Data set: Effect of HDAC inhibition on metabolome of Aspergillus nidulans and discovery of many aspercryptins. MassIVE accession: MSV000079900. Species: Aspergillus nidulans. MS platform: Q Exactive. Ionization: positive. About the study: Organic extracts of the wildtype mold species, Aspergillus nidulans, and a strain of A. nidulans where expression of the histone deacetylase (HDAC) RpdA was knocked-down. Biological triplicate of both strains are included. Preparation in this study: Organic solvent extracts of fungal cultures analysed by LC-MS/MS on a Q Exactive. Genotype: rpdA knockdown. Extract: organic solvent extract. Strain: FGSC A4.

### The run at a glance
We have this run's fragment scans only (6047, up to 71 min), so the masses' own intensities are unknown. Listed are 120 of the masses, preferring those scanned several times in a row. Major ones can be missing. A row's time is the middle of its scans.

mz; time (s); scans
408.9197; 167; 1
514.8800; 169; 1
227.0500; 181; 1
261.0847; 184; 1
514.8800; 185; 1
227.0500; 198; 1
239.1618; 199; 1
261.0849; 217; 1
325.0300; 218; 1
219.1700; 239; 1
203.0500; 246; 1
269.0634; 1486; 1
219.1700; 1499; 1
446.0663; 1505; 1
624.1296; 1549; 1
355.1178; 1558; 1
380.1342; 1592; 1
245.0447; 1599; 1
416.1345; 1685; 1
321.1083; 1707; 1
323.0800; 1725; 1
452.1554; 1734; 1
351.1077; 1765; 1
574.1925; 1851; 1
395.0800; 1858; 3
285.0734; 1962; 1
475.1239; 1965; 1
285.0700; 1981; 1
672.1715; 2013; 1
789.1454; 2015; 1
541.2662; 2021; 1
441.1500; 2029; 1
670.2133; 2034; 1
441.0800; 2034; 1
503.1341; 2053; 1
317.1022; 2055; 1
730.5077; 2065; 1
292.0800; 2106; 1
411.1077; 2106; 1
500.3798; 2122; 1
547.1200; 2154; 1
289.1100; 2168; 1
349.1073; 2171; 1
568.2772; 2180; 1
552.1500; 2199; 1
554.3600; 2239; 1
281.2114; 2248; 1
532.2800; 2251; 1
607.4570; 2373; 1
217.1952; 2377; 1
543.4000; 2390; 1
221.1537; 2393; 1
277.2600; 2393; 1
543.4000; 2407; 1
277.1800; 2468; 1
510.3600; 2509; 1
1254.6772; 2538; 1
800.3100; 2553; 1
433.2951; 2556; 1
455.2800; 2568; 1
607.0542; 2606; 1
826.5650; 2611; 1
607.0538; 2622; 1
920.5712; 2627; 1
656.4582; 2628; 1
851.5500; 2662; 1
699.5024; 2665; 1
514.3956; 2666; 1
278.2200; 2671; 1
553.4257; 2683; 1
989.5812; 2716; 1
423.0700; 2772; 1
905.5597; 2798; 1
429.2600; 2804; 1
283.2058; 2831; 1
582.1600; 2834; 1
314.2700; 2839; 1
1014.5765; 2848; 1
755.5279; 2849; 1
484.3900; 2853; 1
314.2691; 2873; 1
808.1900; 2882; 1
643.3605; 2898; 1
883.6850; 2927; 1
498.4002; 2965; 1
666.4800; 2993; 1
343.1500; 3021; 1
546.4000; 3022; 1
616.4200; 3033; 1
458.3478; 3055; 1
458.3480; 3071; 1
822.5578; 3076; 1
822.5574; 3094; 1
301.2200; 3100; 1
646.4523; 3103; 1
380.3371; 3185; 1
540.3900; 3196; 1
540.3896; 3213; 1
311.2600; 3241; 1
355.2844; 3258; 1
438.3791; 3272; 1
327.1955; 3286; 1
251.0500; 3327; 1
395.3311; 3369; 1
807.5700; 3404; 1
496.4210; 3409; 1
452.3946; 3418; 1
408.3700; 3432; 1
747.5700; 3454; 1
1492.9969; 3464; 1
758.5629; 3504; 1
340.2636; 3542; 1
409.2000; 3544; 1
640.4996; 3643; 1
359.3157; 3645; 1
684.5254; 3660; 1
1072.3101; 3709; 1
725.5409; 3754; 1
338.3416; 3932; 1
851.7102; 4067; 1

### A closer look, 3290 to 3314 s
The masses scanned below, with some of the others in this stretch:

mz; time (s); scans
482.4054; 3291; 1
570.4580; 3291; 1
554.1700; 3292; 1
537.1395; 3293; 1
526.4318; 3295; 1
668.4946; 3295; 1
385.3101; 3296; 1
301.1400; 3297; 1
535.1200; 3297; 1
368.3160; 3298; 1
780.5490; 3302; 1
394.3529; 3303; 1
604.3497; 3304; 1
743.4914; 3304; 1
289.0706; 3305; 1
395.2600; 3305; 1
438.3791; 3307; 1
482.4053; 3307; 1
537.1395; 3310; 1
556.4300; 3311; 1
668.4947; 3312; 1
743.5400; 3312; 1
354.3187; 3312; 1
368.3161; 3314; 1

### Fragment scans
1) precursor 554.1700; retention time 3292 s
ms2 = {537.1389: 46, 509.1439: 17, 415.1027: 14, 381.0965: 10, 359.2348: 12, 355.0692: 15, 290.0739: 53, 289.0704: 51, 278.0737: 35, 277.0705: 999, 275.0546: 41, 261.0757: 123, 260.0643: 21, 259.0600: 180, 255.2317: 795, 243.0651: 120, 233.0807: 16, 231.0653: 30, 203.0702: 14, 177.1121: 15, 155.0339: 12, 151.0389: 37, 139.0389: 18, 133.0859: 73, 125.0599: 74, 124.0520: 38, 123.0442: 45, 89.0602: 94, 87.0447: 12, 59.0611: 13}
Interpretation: Small ions: 133.0859 C6H13O3+, 125.0599 C7H9O2+, 89.0602 C4H9O2+.

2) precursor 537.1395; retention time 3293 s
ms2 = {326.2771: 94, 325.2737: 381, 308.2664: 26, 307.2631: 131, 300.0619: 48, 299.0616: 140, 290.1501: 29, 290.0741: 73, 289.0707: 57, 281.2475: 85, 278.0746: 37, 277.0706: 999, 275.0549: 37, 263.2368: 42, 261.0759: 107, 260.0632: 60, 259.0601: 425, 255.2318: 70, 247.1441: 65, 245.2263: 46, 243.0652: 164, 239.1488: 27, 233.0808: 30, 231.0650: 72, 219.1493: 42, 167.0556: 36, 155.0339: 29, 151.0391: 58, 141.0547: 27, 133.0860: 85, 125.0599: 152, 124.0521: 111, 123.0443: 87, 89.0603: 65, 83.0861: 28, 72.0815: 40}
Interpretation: C28H25O11+; most likely C28H24O11 as [M+H]+. No structure assigned. Class: Benzene and substituted derivatives.
Peaks:
  89.0603 C4H9O2+
  123.0443 C7H7O2+
  124.0521 C7H8O2+•
  125.0599 C7H9O2+
  133.0860 C6H13O3+
  151.0391 C8H7O3+
  231.0650 C13H11O4+
  243.0652 C14H11O4+
  259.0601 C14H11O5+
  261.0759 C14H13O5+
  277.0706 C14H13O6+
  289.0707 C15H13O6+
  299.0616 C9H15O11+

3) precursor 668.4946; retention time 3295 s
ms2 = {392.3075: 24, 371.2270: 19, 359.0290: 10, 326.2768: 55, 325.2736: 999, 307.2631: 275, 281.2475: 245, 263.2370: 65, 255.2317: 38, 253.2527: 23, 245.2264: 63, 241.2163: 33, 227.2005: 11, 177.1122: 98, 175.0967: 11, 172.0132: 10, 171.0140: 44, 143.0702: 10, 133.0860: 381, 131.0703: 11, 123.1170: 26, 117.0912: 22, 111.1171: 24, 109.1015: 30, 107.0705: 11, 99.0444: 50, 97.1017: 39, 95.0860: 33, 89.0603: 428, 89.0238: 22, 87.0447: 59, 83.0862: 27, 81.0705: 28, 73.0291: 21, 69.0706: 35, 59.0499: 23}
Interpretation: C34H70NO11+; most likely C34H66O11 as [M+NH4]+. No structure assigned.
Peaks:
  87.0447 C4H7O2+
  89.0603 C4H9O2+
  99.0444 C5H7O2+
  133.0860 C6H13O3+
  177.1122 C8H17O4+
  245.2264 C18H29+
  263.2370 C18H31O+
  281.2475 C18H33O2+
  307.2631 C20H35O2+
  325.2736 C20H37O3+

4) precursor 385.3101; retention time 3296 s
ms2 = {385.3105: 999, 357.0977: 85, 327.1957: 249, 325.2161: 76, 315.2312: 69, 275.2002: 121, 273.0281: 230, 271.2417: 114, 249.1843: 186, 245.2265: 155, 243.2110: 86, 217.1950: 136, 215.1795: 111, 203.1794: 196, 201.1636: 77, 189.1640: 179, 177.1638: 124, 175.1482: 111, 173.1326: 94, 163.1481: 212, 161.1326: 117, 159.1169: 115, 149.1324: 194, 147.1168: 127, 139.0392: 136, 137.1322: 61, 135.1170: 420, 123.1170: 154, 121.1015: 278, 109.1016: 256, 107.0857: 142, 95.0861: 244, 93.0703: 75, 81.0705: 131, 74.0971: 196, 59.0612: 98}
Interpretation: Composition C26H41O2+; not identified further.
Peaks:
  81.0705 C6H9+
  93.0703 C7H9+
  95.0861 C7H11+
  107.0857 C8H11+
  109.1016 C8H13+
  121.1015 C9H13+
  123.1170 C9H15+
  135.1170 C10H15+
  137.1322 C10H17+
  147.1168 C11H15+
  149.1324 C11H17+
  159.1169 C12H15+
  161.1326 C12H17+
  163.1481 C12H19+
  173.1326 C13H17+
  175.1482 C13H19+
  177.1638 C13H21+
  189.1640 C14H21+
  201.1636 C15H21+
  203.1794 C15H23+
  215.1795 C16H23+
  217.1950 C16H25+
  243.2110 C18H27+
  245.2265 C18H29+
  385.3105 C26H41O2+ (precursor)
Structure candidates, most likely first:
  Obeticholic acid, CCC1C(O)C2C3CCC(C(C)CCC(=O)O)C3(C)CCC2C2(C)CCC(O)CC12 as [M+H-2H2O]+ (0.13)
  CC(CC(C)C1CCC2C3C(O)C(C)C4CC(O)CCC4(C)C3CCC12C)C(=O)O as [M+H-2H2O]+ (0.06)
  CCC1(O)CC2CC(O)CCC2(C)C2CCC3(C)C(C(C)CCC(=O)O)CCC3C21 as [M+H-2H2O]+ (0.06)
  CC(CC(C)C1CCC2C3C(C)CC4CC(O)CCC4(C)C3CC(O)C12C)C(=O)O as [M+H-2H2O]+ (in silico) (0.05)
  CC=C1CC2C(CCC3(C)C(C(C)CCC(=O)O)CCC23)C2(C)CCC(O)CC12 as [M+H-H2O]+ (0.04)
  something else (0.66)

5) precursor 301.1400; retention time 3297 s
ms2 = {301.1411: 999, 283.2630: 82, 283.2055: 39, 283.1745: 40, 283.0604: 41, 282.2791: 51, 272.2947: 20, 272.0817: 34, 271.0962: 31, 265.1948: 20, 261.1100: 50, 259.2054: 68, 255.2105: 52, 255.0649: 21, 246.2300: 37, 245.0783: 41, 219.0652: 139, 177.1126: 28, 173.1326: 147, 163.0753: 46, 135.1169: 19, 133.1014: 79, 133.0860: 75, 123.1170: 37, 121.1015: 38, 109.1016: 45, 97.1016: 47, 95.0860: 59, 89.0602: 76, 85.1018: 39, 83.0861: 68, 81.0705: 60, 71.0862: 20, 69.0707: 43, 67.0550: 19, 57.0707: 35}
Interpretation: Neutral losses: C4H8 to 245.0783. Small ions: 173.1326 C13H17+, 135.1169 C10H15+, 133.1014 C10H13+, 133.0860 C6H13O3+, 123.1170 C9H15+, 121.1015 C9H13+, 109.1016 C8H13+, 97.1016 C7H13+, 95.0860 C7H11+, 89.0602 C4H9O2+, 85.1018 C6H13+, 83.0861 C6H11+, 81.0705 C6H9+, 71.0862 C5H11+, 69.0707 C5H9+, 67.0550 C5H7+. Commonly read as 133.0860 (polyethylene glycol unit), 89.0602 (polyethylene glycol unit), though other structures fit.

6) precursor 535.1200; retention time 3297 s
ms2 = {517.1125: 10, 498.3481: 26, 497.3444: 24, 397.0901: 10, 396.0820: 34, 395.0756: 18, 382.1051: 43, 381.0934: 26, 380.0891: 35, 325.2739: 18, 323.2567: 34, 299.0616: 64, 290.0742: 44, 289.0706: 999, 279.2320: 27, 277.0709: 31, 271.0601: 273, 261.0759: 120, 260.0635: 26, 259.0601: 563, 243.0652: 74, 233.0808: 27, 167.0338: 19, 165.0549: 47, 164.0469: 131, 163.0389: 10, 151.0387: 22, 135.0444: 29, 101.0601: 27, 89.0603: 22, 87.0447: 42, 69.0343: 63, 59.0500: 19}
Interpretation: Small ions: 69.0343 C4H5O+. Ranked ion formulas (unconfirmed): C26H24NaO11+ 0.18.

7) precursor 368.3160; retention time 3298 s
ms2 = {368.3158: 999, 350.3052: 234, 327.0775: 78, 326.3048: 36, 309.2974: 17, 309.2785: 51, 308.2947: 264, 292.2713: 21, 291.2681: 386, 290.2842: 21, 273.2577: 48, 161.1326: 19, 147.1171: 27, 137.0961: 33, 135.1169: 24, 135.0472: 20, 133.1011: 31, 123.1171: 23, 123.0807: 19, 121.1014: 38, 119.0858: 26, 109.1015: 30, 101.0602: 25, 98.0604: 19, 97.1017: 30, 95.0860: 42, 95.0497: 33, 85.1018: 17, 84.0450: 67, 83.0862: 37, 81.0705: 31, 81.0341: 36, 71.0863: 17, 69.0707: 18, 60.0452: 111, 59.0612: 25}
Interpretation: Composition C22H42NO3+; not identified further.

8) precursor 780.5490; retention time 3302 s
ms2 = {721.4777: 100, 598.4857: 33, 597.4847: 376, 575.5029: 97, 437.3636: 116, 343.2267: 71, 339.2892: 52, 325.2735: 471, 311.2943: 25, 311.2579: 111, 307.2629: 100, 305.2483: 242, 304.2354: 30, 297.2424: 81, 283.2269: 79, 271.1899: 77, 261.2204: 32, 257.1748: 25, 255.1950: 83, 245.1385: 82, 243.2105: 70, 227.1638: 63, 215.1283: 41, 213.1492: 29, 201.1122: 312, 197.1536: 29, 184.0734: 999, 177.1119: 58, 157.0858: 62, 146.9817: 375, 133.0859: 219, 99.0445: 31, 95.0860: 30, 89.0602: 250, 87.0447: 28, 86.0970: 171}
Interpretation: Small ions: 133.0859 C6H13O3+, 89.0602 C4H9O2+, 86.0970 C5H12N+. Commonly read as 133.0859 (polyethylene glycol unit), 89.0602 (polyethylene glycol unit), though other structures fit.

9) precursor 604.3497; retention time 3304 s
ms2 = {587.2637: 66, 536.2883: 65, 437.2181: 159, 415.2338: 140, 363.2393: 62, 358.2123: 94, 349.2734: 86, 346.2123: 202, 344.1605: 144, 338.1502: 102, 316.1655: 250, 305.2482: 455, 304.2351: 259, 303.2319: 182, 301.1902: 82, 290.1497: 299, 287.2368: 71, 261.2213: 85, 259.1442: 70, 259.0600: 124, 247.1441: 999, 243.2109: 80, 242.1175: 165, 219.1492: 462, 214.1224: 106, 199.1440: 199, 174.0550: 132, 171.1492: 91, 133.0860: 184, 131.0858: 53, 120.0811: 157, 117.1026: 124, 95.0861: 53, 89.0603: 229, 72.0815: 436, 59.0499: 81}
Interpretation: [M+H]+ of C34H45N5O5; a weak lead is Nidulanin A, C=CC(C)(C)Nc1ccccc1C(=O)CC1NC(=O)C(C(C)C)NC(=O)C(C(C)C)NC(=O)C(Cc2ccccc2)NC1=O or something close to it. Class: Carboxylic acids and derivatives.
Peaks:
  59.0499 C3H7O+
  72.0815 C4H10N+
  95.0861 C7H11+
  117.1026 C5H13N2O+
  120.0811 C8H10N+
  131.0858 C10H11+
  171.1492 C9H19N2O+
  174.0550 C10H8NO2+
  199.1440 C10H19N2O2+
  219.1492 C13H19N2O+
  242.1175 C15H16NO2+
  243.2109 C18H27+
  247.1441 C14H19N2O2+
  259.1442 C15H19N2O2+
  261.2213 C18H29O+
  303.2319 C20H31O2+
  304.2351 C13H30N5O3+
  305.2482 C20H33O2+
  316.1655 C17H22N3O3+
  338.1502 C19H20N3O3+
  344.1605 C18H22N3O4+
  363.2393 C19H31N4O3+
  536.2883 C29H38N5O5+ (loss of C5H8)
Structure candidates for C34H45N5O5 [M+H]+, most likely first:
  Nidulanin A, C=CC(C)(C)Nc1ccccc1C(=O)CC1NC(=O)C(C(C)C)NC(=O)C(C(C)C)NC(=O)C(Cc2ccccc2)NC1=O (0.39)
  C=CC(C)(C)Nc1ccccc1C(=O)CC1NC(=O)C(Cc2ccccc2)NC(=O)C(C(C)C)NC(=O)C(C(C)C)NC1=O (0.16)
  something else (0.45)

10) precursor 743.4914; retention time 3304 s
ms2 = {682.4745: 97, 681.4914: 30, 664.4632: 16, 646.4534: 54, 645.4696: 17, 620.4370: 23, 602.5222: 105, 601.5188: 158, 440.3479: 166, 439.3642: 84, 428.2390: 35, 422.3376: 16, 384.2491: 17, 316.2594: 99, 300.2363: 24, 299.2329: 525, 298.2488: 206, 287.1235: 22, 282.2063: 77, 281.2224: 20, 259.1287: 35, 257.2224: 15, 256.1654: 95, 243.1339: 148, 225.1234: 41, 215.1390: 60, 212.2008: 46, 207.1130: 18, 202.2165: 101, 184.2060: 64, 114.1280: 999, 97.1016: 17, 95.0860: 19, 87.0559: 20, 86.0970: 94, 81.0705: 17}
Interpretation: Ion formula probably C36H67N6O10+.
Peaks:
  86.0970 C5H12N+
  114.1280 C7H16N+
  184.2060 C12H26N+
  202.2165 C12H28NO+
  212.2008 C13H26NO+
  215.1390 C10H19N2O3+
  225.1234 C11H17N2O3+
  243.1339 C11H19N2O4+
  439.3642 C24H47N4O3+
  440.3479 C22H44N6O3+•

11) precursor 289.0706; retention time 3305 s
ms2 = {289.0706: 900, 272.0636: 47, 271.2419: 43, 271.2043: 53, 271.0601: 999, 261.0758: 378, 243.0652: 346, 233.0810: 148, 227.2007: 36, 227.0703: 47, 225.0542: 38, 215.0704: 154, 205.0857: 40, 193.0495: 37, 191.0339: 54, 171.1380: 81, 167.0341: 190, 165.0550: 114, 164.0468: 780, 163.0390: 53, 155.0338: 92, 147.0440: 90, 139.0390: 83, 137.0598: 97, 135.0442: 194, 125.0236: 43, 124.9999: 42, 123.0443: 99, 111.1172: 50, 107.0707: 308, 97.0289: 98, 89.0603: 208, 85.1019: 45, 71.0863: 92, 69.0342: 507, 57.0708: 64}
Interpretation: C15H13O6+; most likely C15H12O6 as [M+H]+. No structure assigned.
Peaks:
  69.0342 C4H5O+
  97.0289 C5H5O2+
  123.0443 C7H7O2+
  125.0236 C6H5O3+
  135.0442 C8H7O2+
  137.0598 C8H9O2+
  139.0390 C7H7O3+
  147.0440 C9H7O2+
  155.0338 C7H7O4+
  163.0390 C9H7O3+
  164.0468 C9H8O3+•
  165.0550 C9H9O3+
  167.0341 C8H7O4+
  191.0339 C10H7O4+ (loss of C5H6O2)
  205.0857 C12H13O3+ (loss of C3O3)
  215.0704 C13H11O3+ (loss of C2H2O3)
  227.0703 C14H11O3+ (loss of CH2O3)
  233.0810 C13H13O4+ (loss of C2O2)
  243.0652 C14H11O4+ (loss of CH2O2)
  261.0758 C14H13O5+ (loss of CO)
  271.0601 C15H11O5+ (loss of H2O)
  289.0706 C15H13O6+ (precursor)

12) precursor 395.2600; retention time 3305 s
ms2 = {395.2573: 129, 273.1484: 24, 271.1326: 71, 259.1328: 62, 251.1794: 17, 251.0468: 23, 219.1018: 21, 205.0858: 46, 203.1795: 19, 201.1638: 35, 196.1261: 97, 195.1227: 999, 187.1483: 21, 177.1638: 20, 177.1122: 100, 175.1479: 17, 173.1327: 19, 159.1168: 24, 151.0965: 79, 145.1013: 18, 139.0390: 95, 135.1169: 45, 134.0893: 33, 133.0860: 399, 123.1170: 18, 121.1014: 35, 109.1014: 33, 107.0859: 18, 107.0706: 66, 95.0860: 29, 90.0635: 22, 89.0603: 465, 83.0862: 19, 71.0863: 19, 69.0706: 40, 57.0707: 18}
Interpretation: Small ions: 133.0860 C6H13O3+, 107.0706 C4H11O3+, 89.0603 C4H9O2+. Commonly read as 133.0860 (polyethylene glycol unit), 89.0603 (polyethylene glycol unit), though other structures fit.

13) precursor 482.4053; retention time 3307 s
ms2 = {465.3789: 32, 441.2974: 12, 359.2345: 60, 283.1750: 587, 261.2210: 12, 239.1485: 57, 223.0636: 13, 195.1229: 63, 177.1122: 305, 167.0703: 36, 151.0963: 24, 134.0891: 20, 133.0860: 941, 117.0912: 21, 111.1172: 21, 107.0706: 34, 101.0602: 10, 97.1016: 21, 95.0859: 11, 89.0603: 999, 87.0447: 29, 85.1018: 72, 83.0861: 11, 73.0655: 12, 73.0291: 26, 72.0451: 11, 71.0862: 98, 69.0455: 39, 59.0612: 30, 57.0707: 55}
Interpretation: C25H56NO7+; most likely C25H52O7 as [M+NH4]+. No structure assigned. Class: Organooxygen compounds.
Peaks:
  57.0707 C4H9+
  71.0862 C5H11+
  85.1018 C6H13+
  195.1229 C8H19O5+
  283.1750 C12H27O7+
Structure candidates for C25H52O7 [M+NH4]+, most likely first:
  CCCCCCCCCCCCCOCCOCCOCCOCCOCCOCCO (0.27)
  CCCCCCCCCCCC(C)OCCOCCOCCOCCOCCOCCO (in silico) (0.08)
  something else (0.65)

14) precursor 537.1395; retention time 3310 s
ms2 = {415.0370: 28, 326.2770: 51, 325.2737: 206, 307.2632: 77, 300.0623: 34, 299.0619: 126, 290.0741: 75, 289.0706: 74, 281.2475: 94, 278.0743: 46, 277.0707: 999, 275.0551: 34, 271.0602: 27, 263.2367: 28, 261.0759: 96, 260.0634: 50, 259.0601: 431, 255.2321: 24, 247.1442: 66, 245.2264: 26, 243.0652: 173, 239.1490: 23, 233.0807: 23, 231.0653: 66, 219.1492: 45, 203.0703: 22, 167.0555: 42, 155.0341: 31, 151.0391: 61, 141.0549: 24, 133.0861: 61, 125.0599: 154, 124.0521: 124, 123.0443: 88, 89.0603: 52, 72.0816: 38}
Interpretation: C28H25O11+; most likely C28H24O11 as [M+H]+. No structure assigned. Class: Benzene and substituted derivatives.
Peaks:
  89.0603 C4H9O2+
  123.0443 C7H7O2+
  124.0521 C7H8O2+•
  125.0599 C7H9O2+
  133.0861 C6H13O3+
  151.0391 C8H7O3+
  167.0555 C5H11O6+
  231.0653 C13H11O4+
  243.0652 C14H11O4+
  259.0601 C14H11O5+
  261.0759 C14H13O5+
  277.0707 C14H13O6+
  299.0619 C9H15O11+

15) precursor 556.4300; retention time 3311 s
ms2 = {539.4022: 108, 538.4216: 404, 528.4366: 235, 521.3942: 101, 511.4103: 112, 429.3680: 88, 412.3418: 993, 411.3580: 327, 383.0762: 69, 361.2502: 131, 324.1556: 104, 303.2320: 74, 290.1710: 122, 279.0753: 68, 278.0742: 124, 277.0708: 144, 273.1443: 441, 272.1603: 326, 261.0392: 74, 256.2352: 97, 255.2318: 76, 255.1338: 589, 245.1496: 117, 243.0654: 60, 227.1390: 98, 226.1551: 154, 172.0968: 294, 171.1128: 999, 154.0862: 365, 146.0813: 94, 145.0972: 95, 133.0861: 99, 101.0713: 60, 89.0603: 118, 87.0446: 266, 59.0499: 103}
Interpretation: C30H58N3O6+; most likely C30H57N3O6 as [M+H]+. No structure assigned.
Peaks:
  59.0499 C3H7O+
  87.0446 C4H7O2+
  101.0713 C4H9N2O+
  145.0972 C6H13N2O2+
  146.0813 C6H12NO3+
  154.0862 C8H12NO2+
  171.1128 C8H15N2O2+
  172.0968 C8H14NO3+
  226.1551 C11H20N3O2+
  227.1390 C11H19N2O3+
  243.0654 C14H11O4+
  245.1496 C11H21N2O4+
  255.1338 C12H19N2O4+
  255.2318 C16H31O2+
  290.1710 C12H24N3O5+
  303.2320 C20H31O2+
  411.3580 C24H47N2O3+
  538.4216 C30H56N3O5+ (loss of H2O)

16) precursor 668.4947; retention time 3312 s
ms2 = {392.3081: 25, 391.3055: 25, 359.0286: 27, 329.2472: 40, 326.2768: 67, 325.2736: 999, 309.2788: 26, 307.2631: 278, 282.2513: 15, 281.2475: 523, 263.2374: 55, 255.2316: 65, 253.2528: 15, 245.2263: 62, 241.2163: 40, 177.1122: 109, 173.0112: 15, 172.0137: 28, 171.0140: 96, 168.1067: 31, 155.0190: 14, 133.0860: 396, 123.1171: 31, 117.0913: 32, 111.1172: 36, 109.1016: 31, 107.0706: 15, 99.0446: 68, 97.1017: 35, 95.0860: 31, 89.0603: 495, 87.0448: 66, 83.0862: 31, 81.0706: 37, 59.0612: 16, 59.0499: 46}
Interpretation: C34H70NO11+; most likely C34H66O11 as [M+NH4]+. No structure assigned.
Peaks:
  59.0499 C3H7O+
  87.0448 C4H7O2+
  89.0603 C4H9O2+
  99.0446 C5H7O2+
  133.0860 C6H13O3+
  177.1122 C8H17O4+
  241.2163 C15H29O2+
  245.2263 C18H29+
  263.2374 C18H31O+
  281.2475 C18H33O2+
  307.2631 C20H35O2+

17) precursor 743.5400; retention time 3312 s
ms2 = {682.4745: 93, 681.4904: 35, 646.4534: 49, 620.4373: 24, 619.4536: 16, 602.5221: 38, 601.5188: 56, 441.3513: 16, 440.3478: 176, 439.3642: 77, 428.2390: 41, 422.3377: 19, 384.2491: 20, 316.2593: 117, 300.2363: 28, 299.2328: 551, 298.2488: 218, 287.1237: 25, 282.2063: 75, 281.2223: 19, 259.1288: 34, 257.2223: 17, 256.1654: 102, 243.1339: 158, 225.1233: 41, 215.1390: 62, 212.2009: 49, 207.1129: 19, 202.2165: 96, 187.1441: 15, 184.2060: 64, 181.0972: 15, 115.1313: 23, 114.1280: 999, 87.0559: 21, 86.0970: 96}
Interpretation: Small ions: 114.1280 C7H16N+, 86.0970 C5H12N+.

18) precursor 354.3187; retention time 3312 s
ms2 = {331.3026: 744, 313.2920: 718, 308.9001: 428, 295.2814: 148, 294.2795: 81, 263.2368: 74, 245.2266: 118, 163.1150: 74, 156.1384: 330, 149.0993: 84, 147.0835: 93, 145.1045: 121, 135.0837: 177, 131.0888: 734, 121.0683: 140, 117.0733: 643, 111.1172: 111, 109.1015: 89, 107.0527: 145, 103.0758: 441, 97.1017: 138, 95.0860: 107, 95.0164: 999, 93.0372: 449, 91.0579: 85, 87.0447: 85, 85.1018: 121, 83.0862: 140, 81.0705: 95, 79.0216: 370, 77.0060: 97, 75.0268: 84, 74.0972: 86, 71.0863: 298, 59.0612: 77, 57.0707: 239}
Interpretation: Small ions: 111.1172 C8H15+, 109.1015 C8H13+, 103.0758 C5H11O2+, 97.1017 C7H13+, 95.0860 C7H11+, 87.0447 C4H7O2+, 85.1018 C6H13+, 83.0862 C6H11+, 81.0705 C6H9+, 74.0972 C4H12N+, 71.0863 C5H11+.

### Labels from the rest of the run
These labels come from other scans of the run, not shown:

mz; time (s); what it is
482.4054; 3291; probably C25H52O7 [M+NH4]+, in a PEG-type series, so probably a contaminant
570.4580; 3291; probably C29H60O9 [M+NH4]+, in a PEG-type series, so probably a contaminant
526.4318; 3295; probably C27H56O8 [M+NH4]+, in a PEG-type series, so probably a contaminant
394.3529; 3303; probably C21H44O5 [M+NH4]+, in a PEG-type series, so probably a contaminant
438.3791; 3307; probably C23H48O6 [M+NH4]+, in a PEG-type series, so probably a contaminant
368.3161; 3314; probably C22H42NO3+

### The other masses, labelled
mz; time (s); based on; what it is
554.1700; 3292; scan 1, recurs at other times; not assigned (perhaps background, or a peak's tail)
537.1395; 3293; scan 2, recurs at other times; probably C28H24O11 [M+H]+ (perhaps background, or a peak's tail)
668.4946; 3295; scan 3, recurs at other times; probably C34H66O11 [M+NH4]+ (perhaps background, or a peak's tail)
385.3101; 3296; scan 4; C26H41O2+
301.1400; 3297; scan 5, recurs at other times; not assigned (perhaps background, or a peak's tail)
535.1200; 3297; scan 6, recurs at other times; not assigned (perhaps background, or a peak's tail)
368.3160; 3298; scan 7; probably C22H42NO3+
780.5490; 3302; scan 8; not assigned
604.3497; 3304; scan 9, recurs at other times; tentatively Nidulanin A or an isomer, C34H45N5O5 [M+H]+ (perhaps background, or a peak's tail)
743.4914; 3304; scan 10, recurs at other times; tentatively C36H67N6O10+ (perhaps background, or a peak's tail)
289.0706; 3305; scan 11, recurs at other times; probably C15H12O6 [M+H]+ (perhaps background, or a peak's tail)
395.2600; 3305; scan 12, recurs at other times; not assigned (perhaps background, or a peak's tail)
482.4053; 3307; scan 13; probably C25H52O7 [M+NH4]+, in a PEG-type series, so probably a contaminant
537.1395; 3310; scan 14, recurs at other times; probably C28H24O11 [M+H]+ (perhaps background, or a peak's tail)
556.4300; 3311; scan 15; probably C30H57N3O6 [M+H]+
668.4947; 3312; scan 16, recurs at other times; probably C34H66O11 [M+NH4]+ (perhaps background, or a peak's tail)
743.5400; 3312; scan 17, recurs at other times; not assigned (perhaps background, or a peak's tail)
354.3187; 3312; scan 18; not assigned